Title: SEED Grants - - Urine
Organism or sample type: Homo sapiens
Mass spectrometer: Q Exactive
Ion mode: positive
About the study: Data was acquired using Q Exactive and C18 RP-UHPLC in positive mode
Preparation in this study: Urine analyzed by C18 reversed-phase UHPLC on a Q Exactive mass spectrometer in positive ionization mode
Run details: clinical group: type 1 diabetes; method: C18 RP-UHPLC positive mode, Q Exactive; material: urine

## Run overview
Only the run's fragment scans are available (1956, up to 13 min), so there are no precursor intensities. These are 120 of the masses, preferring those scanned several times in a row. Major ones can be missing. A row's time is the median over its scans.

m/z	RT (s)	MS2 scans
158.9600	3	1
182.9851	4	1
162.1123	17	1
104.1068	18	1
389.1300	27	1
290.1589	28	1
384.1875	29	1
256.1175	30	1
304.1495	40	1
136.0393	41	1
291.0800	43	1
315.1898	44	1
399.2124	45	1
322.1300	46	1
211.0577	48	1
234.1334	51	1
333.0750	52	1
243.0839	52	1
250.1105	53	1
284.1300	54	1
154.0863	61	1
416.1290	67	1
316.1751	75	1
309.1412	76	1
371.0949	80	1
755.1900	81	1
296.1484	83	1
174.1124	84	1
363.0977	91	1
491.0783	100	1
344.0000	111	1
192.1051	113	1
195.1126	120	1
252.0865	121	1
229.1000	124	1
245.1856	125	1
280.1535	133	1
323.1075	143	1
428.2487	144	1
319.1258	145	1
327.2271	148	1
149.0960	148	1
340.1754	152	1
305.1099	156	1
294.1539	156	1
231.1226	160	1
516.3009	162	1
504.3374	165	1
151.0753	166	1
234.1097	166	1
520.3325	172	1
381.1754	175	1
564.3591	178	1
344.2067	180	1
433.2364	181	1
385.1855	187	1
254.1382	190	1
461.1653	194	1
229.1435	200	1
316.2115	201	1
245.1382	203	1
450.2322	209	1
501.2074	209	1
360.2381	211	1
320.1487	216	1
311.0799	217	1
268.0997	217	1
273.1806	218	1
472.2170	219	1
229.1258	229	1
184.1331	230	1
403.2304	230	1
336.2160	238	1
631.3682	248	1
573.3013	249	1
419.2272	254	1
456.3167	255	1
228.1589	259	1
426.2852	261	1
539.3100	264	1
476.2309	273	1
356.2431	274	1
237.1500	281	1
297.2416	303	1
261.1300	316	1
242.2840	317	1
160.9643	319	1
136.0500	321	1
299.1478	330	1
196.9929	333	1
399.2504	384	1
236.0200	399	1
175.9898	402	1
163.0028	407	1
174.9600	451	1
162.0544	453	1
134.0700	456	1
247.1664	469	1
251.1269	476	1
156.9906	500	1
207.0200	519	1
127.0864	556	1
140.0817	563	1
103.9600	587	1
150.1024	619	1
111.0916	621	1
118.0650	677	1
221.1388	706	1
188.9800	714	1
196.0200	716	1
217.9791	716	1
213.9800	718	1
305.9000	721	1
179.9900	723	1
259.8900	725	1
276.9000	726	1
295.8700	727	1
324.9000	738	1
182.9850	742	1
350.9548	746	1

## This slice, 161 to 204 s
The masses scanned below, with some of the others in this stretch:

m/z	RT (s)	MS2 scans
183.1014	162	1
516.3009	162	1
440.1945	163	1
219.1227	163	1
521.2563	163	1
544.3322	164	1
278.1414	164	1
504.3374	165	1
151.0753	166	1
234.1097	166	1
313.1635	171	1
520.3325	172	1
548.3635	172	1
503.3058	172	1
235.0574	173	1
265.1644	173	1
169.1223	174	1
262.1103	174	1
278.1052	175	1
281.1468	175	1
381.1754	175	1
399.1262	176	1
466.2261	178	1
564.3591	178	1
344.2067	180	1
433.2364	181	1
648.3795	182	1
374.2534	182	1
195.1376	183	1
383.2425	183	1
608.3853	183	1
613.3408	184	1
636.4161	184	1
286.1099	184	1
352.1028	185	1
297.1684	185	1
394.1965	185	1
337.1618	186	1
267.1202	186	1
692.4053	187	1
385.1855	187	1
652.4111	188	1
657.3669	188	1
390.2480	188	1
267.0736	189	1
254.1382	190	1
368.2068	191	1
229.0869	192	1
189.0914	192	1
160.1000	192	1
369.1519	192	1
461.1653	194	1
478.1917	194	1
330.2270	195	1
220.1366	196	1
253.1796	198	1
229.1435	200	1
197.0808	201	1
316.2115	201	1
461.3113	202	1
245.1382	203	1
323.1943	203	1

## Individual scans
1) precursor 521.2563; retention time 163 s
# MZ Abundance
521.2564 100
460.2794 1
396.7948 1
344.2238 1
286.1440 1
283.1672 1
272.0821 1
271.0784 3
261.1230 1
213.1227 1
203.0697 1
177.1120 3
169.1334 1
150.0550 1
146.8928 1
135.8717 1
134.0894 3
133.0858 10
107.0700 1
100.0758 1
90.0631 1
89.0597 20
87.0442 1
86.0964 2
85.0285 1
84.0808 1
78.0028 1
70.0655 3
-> By mass alone: 133.0858 C6H13O3+, 89.0597 C4H9O2+, 87.0442 C4H7O2+, 86.0964 C5H12N+, 85.0285 C4H5O2+, 70.0655 C4H8N+.

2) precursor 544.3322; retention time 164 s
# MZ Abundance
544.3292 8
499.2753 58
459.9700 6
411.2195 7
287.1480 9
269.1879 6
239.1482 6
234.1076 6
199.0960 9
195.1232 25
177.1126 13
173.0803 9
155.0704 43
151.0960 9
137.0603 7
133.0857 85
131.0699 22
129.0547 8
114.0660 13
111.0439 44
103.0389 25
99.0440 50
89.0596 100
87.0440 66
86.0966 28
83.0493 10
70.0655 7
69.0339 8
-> Ion formula probably C24H50NO12+.
Peak formulas, by exact mass: 69.0339 C4H5O+; 83.0493 C5H7O+; 87.0440 C4H7O2+; 89.0596 C4H9O2+; 99.0440 C5H7O2+; 103.0389 C4H7O3+; 111.0439 C6H7O2+; 129.0547 C6H9O3+; 131.0699 C6H11O3+; 133.0857 C6H13O3+; 137.0603 C8H9O2+; 151.0960 C6H15O4+; 155.0704 C8H11O3+; 173.0803 C8H13O4+; 177.1126 C8H17O4+; 195.1232 C8H19O5+; 199.0960 C10H15O4+; 239.1482 C10H23O6+; 287.1480 C14H23O6+; 499.2753 C22H43O12+ (loss of C2H7N); 544.3292 C24H50NO12+ precursor

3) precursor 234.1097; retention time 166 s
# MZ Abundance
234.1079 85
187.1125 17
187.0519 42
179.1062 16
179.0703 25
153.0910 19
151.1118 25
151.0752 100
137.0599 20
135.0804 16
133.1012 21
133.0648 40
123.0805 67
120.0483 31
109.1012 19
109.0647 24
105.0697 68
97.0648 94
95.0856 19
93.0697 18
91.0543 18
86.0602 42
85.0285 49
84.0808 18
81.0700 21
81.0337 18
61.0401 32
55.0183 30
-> By mass alone: 151.1118 C10H15O+, 137.0599 C8H9O2+, 135.0804 C9H11O+, 133.1012 C10H13+, 123.0805 C8H11O+, 109.1012 C8H13+, 109.0647 C7H9O+, 105.0697 C8H9+, 97.0648 C6H9O+, 95.0856 C7H11+, 93.0697 C7H9+, 91.0543 C7H7+, 86.0602 C4H8NO+, 85.0285 C4H5O2+, 84.0808 C5H10N+, 81.0700 C6H9+, 81.0337 C5H5O+, 55.0183 C3H3O+.

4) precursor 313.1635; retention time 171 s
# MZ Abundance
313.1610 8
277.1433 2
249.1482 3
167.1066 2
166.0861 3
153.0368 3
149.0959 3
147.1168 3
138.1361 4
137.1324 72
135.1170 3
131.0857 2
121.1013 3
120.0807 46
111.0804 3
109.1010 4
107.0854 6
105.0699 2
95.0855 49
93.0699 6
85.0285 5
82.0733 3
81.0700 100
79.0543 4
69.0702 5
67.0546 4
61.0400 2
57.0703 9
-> Formula candidates: C16H25O6+, score 0.62. Top candidate: [M+H]+ of C16H24O6. If C16H25O6+: fragment formulas: 137.1324 C10H17+, 107.0854 C8H11+, 95.0855 C7H11+, 93.0699 C7H9+, 85.0285 C4H5O2+, 81.0700 C6H9+, 79.0543 C6H7+, 69.0702 C5H9+, 67.0546 C5H7+, 57.0703 C4H9+. Neutral losses: C6H8O6 to 137.1324.

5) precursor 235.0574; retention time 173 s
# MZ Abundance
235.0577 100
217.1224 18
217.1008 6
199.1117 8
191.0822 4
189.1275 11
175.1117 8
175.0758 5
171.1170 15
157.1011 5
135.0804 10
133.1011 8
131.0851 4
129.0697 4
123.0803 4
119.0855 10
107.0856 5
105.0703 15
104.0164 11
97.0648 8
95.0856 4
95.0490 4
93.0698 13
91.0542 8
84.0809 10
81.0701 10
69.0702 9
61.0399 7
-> By mass alone: 135.0804 C9H11O+, 123.0803 C8H11O+, 107.0856 C8H11+, 105.0703 C8H9+, 97.0648 C6H9O+, 95.0856 C7H11+, 95.0490 C6H7O+, 93.0698 C7H9+, 91.0542 C7H7+, 84.0809 C5H10N+, 81.0701 C6H9+, 69.0702 C5H9+.

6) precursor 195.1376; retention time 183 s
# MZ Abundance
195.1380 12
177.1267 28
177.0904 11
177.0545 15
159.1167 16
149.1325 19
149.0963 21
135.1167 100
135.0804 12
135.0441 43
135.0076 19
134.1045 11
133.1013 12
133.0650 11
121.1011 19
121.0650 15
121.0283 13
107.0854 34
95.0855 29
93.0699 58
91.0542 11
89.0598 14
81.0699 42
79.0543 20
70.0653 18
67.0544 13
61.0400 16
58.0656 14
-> Neutral losses: H2O to 177.1267, CH2O2 to 149.1325, C2H6O to 149.0963, C2H4O2 to 135.1167. By mass alone: 149.1325 C11H17+, 149.0963 C10H13O+, 135.1167 C10H15+, 135.0804 C9H11O+, 133.1013 C10H13+, 121.1011 C9H13+, 121.0650 C8H9O+, 107.0854 C8H11+, 95.0855 C7H11+, 93.0699 C7H9+, 91.0542 C7H7+, 89.0598 C4H9O2+, 81.0699 C6H9+, 79.0543 C6H7+, 67.0544 C5H7+, 58.0656 C3H8N+.

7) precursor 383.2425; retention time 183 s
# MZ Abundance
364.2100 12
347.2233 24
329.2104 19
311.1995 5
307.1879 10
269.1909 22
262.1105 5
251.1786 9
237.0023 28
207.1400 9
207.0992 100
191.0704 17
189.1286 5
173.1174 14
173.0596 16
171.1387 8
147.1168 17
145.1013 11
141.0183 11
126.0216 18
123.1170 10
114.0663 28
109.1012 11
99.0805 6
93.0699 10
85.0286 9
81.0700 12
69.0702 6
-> Ion formula C21H35O6+; adduct and structure open. A better scan would help confirm this.

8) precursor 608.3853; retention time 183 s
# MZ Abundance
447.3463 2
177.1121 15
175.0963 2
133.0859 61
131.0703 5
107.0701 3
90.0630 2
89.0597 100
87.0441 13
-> [M+NH4]+ of C26H54O14. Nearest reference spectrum HO-PEG13-OH, OCCOCCOCCOCCOCCOCCOCCOCCOCCOCCOCCOCCOCCO; the fit is partial, so an isomer is as likely.
Peak formulas, by exact mass: 87.0441 C4H7O2+; 89.0597 C4H9O2+; 133.0859 C6H13O3+; 177.1121 C8H17O4+

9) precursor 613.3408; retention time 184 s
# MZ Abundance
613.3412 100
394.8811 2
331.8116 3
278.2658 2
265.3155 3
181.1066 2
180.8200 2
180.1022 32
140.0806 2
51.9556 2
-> Comes out with scan 8, and the two masses fit one molecule, C26H54O14, as [M+NH4]+ there and [M+Na]+ here. The ion is then C26H54NaO14+.

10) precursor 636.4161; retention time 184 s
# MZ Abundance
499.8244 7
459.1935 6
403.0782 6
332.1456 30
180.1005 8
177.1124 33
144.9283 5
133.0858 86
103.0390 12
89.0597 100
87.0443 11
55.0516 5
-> Likely formula C28H58O14 ([M+NH4]+, ion C28H62NO14+). Class: Organooxygen compounds.
Peak formulas, by exact mass: 87.0443 C4H7O2+; 89.0597 C4H9O2+; 103.0390 C4H7O3+; 133.0858 C6H13O3+; 177.1124 C8H17O4+; 332.1456 C15H24O8+•
Possible structures for C28H58O14 [M+NH4]+ (probability): CCOCCOCCOCCOCCOCCOCCOCCOCCOCCOCCOCCOCCOCCO, p=0.19; OCCOCCOCCOCCOCCOCCOCCCCOCCOCCOCCOCCOCCOCCO (in silico), p=0.13; something else, p=0.68

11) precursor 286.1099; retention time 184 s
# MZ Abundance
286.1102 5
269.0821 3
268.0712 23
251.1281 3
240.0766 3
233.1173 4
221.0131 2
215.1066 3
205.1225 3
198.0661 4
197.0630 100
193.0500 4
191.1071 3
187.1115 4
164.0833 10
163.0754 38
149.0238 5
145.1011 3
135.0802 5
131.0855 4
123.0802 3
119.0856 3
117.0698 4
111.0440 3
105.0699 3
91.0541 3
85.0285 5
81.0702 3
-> Formula candidates: C13H20NO4S+, score 0.60. If C13H20NO4S+: fragment formulas: 197.0630 C10H13O2S+, 163.0754 C10H11O2+, 149.0238 C8H5O3+, 135.0802 C9H11O+, 117.0698 C9H9+, 85.0285 C4H5O2+.

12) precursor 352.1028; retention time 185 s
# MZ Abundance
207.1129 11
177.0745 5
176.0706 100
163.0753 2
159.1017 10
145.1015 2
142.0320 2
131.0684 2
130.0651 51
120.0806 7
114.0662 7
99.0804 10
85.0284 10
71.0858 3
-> Neutral losses: C6H8O6 to 176.0706. By mass alone: 130.0651 C9H8N+, 120.0806 C8H10N+, 114.0662 C4H8N3O+, 99.0804 C6H11O+, 85.0284 C4H5O2+.

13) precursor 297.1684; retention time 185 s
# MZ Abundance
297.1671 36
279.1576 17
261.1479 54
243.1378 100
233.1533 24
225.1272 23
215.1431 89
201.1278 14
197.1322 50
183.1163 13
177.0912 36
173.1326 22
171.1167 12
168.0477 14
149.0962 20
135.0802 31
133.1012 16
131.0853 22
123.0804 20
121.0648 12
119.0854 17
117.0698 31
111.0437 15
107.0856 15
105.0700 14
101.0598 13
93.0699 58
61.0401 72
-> Ion formula probably C16H25O5+. A better scan would help confirm this.
Peak formulas, by exact mass: 93.0699 C7H9+; 101.0598 C5H9O2+; 105.0700 C8H9+; 107.0856 C8H11+; 111.0437 C6H7O2+; 117.0698 C9H9+; 119.0854 C9H11+; 121.0648 C8H9O+; 123.0804 C8H11O+; 131.0853 C10H11+; 133.1012 C10H13+; 135.0802 C9H11O+; 149.0962 C10H13O+; 171.1167 C13H15+; 173.1326 C13H17+; 177.0912 C11H13O2+; 183.1163 C14H15+; 197.1322 C15H17+; 201.1278 C14H17O+; 215.1431 C15H19O+; 225.1272 C16H17O+; 233.1533 C15H21O2+ (loss of CH2O2 + H2O); 243.1378 C16H19O2+ (loss of 3 H2O); 261.1479 C16H21O3+ (loss of 2 H2O); 297.1671 C16H25O5+ precursor

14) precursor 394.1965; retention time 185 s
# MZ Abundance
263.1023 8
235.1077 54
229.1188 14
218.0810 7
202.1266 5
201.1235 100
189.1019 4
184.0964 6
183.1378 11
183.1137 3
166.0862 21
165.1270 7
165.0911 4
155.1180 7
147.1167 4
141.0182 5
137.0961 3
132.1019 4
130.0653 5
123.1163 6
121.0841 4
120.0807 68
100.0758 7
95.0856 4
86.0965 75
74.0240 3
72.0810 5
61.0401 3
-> Tentatively Leu-Phe-Asp, CC(C)CC(N)C(=O)NC(Cc1ccccc1)C(=O)NC(CC(=O)O)C(=O)O or a related isomer (C19H27N3O6, [M+H]+).
Peak formulas, by exact mass: 72.0810 C4H10N+; 86.0965 C5H12N+; 100.0758 C5H10NO+; 120.0807 C8H10N+; 123.1163 C9H15+; 130.0653 C9H8N+; 141.0182 C6H5O4+; 147.1167 C11H15+; 155.1180 C8H15N2O+; 165.0911 C10H13O2+; 165.1270 C11H17O+; 166.0862 C9H12NO2+; 183.1378 C11H19O2+; 184.0964 C9H14NO3+; 189.1019 C11H13N2O+; 201.1235 C9H17N2O3+; 218.0810 C12H12NO3+; 229.1188 C10H17N2O4+; 235.1077 C12H15N2O3+; 263.1023 C13H15N2O4+

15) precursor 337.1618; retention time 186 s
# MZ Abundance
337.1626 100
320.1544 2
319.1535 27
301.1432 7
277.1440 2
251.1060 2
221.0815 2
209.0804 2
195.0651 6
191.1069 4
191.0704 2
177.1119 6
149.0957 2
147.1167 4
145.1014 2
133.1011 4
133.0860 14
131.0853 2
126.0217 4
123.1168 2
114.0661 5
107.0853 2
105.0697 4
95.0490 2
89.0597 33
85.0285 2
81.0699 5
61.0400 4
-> Ion formula probably C16H26NaO6+.
Peak formulas, by exact mass: 81.0699 C6H9+; 85.0285 C4H5O2+; 89.0597 C4H9O2+; 95.0490 C6H7O+; 105.0697 C8H9+; 107.0853 C8H11+; 123.1168 C9H15+; 131.0853 C10H11+; 133.0860 C6H13O3+; 133.1011 C10H13+; 145.1014 C11H13+; 147.1167 C11H15+; 149.0957 C10H13O+; 177.1119 C8H17O4+; 191.1069 C12H15O2+; 195.0651 C10H11O4+; 209.0804 C11H13O4+; 277.1440 C16H21O4+; 337.1626 C16H26NaO6+ precursor

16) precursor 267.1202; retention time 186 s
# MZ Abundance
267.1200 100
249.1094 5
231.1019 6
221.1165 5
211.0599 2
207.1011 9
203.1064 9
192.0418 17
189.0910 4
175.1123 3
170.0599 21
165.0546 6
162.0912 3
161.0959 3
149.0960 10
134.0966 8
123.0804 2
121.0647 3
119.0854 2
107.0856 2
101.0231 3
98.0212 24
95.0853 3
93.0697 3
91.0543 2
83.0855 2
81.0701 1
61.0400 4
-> Ion formula probably C12H20NaO5+. Another ion of the same compound would help confirm this.

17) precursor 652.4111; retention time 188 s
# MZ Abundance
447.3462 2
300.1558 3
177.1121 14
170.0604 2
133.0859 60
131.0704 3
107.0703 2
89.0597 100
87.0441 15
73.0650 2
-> [M+NH4]+ of C28H58O15. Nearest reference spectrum HO-PEG14-OH, OCCOCCOCCOCCOCCOCCOCCOCCOCCOCCOCCOCCOCCOCCO; the fit is partial, so an isomer is as likely.
Peak formulas, by exact mass: 73.0650 C4H9O+; 87.0441 C4H7O2+; 89.0597 C4H9O2+; 131.0704 C6H11O3+; 133.0859 C6H13O3+; 177.1121 C8H17O4+

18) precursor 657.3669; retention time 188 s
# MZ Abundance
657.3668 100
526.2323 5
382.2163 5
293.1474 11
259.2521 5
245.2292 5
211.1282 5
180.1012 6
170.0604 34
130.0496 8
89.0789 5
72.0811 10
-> Appears at about the same time as scan 17, and together they fit one molecule, C28H58O15, as [M+NH4]+ there and [M+Na]+ here. So this ion is probably C28H58NaO15+.

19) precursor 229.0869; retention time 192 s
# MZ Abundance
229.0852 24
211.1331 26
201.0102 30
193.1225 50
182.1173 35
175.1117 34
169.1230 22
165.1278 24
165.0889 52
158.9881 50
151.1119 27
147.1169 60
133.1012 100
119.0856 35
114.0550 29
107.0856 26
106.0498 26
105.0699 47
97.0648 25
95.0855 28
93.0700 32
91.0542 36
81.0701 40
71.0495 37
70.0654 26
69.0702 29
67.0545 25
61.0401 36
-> By mass alone: 151.1119 C10H15O+, 119.0856 C9H11+, 107.0856 C8H11+, 106.0498 C3H8NO3+, 105.0699 C8H9+, 97.0648 C6H9O+, 93.0700 C7H9+, 91.0542 C7H7+, 81.0701 C6H9+, 71.0495 C4H7O+, 70.0654 C4H8N+, 67.0545 C5H7+.

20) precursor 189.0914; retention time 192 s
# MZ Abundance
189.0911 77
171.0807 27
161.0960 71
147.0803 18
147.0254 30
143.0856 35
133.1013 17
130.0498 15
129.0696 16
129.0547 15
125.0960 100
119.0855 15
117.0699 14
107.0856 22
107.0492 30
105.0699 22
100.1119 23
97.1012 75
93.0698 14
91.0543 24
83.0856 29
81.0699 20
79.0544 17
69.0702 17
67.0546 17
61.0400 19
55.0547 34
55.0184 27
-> Ion formula C12H13O2+; adduct and structure open.
Peak formulas, by exact mass: 55.0184 C3H3O+; 55.0547 C4H7+; 67.0546 C5H7+; 69.0702 C5H9+; 79.0544 C6H7+; 81.0699 C6H9+; 91.0543 C7H7+ (loss of C5H6O2); 93.0698 C7H9+ (loss of C5H4O2); 105.0699 C8H9+ (loss of C4H4O2); 107.0492 C7H7O+ (loss of C5H6O); 107.0856 C8H11+ (loss of C4H2O2); 117.0699 C9H9+ (loss of C3H4O2); 119.0855 C9H11+ (loss of C3H2O2); 129.0696 C10H9+ (loss of C2H4O2); 133.1013 C10H13+ (loss of C2O2); 143.0856 C11H11+ (loss of CH2O2); 147.0803 C10H11O+ (loss of C2H2O); 161.0960 C11H13O+ (loss of CO); 171.0807 C12H11O+ (loss of H2O); 189.0911 C12H13O2+ precursor

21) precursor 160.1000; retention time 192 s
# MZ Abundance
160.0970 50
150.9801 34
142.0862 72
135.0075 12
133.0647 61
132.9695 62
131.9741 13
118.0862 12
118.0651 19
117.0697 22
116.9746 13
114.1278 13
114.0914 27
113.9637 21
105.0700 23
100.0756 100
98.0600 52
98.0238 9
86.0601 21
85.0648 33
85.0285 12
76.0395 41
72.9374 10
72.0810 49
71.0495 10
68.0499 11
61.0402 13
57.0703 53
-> By mass alone: 118.0651 C8H8N+, 117.0697 C9H9+, 105.0700 C8H9+.

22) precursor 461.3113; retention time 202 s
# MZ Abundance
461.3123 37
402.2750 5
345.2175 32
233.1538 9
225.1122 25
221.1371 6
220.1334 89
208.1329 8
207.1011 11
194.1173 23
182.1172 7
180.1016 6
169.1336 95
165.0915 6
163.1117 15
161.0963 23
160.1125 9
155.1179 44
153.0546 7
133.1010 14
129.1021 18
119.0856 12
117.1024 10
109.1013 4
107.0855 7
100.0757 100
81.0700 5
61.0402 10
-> Formula candidates: C25H41N4O4+, score 0.35. By mass alone: 169.1336 C9H17N2O+, 165.0915 C10H13O2+, 163.1117 C11H15O+, 160.1125 C11H14N+, 155.1179 C8H15N2O+, 153.0546 C8H9O3+, 133.1010 C10H13+, 129.1021 C6H13N2O+, 119.0856 C9H11+, 117.1024 C5H13N2O+, 107.0855 C8H11+, 100.0757 C5H10NO+, 81.0700 C6H9+.

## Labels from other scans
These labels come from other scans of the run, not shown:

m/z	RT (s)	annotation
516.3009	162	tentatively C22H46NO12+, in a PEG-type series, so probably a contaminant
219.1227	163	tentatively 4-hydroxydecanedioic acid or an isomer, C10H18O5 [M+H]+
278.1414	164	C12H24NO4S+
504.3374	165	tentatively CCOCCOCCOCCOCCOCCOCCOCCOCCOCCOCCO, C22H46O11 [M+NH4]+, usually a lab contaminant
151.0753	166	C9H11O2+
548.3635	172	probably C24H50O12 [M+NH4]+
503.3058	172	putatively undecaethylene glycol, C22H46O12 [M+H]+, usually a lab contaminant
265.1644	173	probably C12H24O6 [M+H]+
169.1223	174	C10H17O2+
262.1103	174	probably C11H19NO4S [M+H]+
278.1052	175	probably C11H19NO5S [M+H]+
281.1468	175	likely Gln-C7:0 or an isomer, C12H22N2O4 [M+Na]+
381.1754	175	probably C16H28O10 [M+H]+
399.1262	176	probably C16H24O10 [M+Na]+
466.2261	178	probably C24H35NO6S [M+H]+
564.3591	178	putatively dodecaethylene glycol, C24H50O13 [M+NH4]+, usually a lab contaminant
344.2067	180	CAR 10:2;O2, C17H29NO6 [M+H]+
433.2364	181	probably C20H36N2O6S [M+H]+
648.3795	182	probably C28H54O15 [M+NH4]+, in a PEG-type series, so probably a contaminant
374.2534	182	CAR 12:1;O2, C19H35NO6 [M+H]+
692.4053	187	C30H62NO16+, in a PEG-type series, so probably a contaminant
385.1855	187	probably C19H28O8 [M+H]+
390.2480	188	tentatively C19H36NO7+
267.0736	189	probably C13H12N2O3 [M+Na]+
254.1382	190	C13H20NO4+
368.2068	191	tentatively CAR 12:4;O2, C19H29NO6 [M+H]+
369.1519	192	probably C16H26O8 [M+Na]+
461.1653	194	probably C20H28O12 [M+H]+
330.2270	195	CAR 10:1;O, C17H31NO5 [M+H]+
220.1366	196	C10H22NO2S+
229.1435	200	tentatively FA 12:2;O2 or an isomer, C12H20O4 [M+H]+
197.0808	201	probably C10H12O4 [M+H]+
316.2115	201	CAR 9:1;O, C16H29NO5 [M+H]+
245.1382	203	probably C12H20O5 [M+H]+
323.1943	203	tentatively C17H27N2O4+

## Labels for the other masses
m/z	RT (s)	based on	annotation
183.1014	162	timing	probably [M+H-2H2O]+ of the molecule that gives 219.1227 (tentatively 4-hydroxydecanedioic acid or an isomer)
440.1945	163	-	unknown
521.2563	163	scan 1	unknown
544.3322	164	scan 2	tentatively C24H50NO12+
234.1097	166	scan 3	unknown
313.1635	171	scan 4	unknown
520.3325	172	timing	probably [M+NH4]+ of the molecule that gives 503.3058 (putatively undecaethylene glycol), usually a lab contaminant
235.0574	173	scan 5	unknown
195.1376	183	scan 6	unknown
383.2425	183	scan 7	probably C21H35O6+
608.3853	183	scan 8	tentatively HO-PEG13-OH or an isomer, C26H54O14 [M+NH4]+, usually a lab contaminant
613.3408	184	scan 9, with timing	probably [M+Na]+ of the molecule that gives 608.3853 (tentatively HO-PEG13-OH or an isomer), usually a lab contaminant
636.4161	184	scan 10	probably C28H58O14 [M+NH4]+
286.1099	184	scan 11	unknown
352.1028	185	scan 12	unknown
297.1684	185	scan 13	tentatively C16H25O5+
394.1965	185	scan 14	tentatively Leu-Phe-Asp or an isomer, C19H27N3O6 [M+H]+
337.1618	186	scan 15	tentatively C16H26NaO6+
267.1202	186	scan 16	tentatively C12H20NaO5+
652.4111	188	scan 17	tentatively HO-PEG14-OH or an isomer, C28H58O15 [M+NH4]+, usually a lab contaminant
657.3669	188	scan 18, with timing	probably [M+Na]+ of the molecule that gives 652.4111 (tentatively HO-PEG14-OH or an isomer), usually a lab contaminant
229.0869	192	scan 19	unknown
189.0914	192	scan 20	C12H13O2+
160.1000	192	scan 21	unknown
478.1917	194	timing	probably [M+NH4]+ of the molecule that gives 461.1653 (C20H28O12)
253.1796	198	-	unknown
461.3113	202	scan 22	unknown

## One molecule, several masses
- At 163 s, 2 masses probably come from one molecule, tentatively 4-hydroxydecanedioic acid or an isomer (C10H18O5): 219.1227 [M+H]+ and 183.1014 [M+H-2H2O]+.
- At 172 s, 2 masses probably come from one molecule, putatively undecaethylene glycol (C22H46O12), usually a lab contaminant: 503.3058 [M+H]+ and 520.3325 [M+NH4]+.
- At 183 s, 2 masses probably come from one molecule, tentatively HO-PEG13-OH or an isomer (C26H54O14), usually a lab contaminant: 608.3853 [M+NH4]+ and 613.3408 [M+Na]+.
- At 188 s, 2 masses probably come from one molecule, tentatively HO-PEG14-OH or an isomer (C28H58O15), usually a lab contaminant: 652.4111 [M+NH4]+ and 657.3669 [M+Na]+.
- At 194 s, 2 masses probably come from one molecule, C20H28O12: 461.1653 [M+H]+ and 478.1917 [M+NH4]+.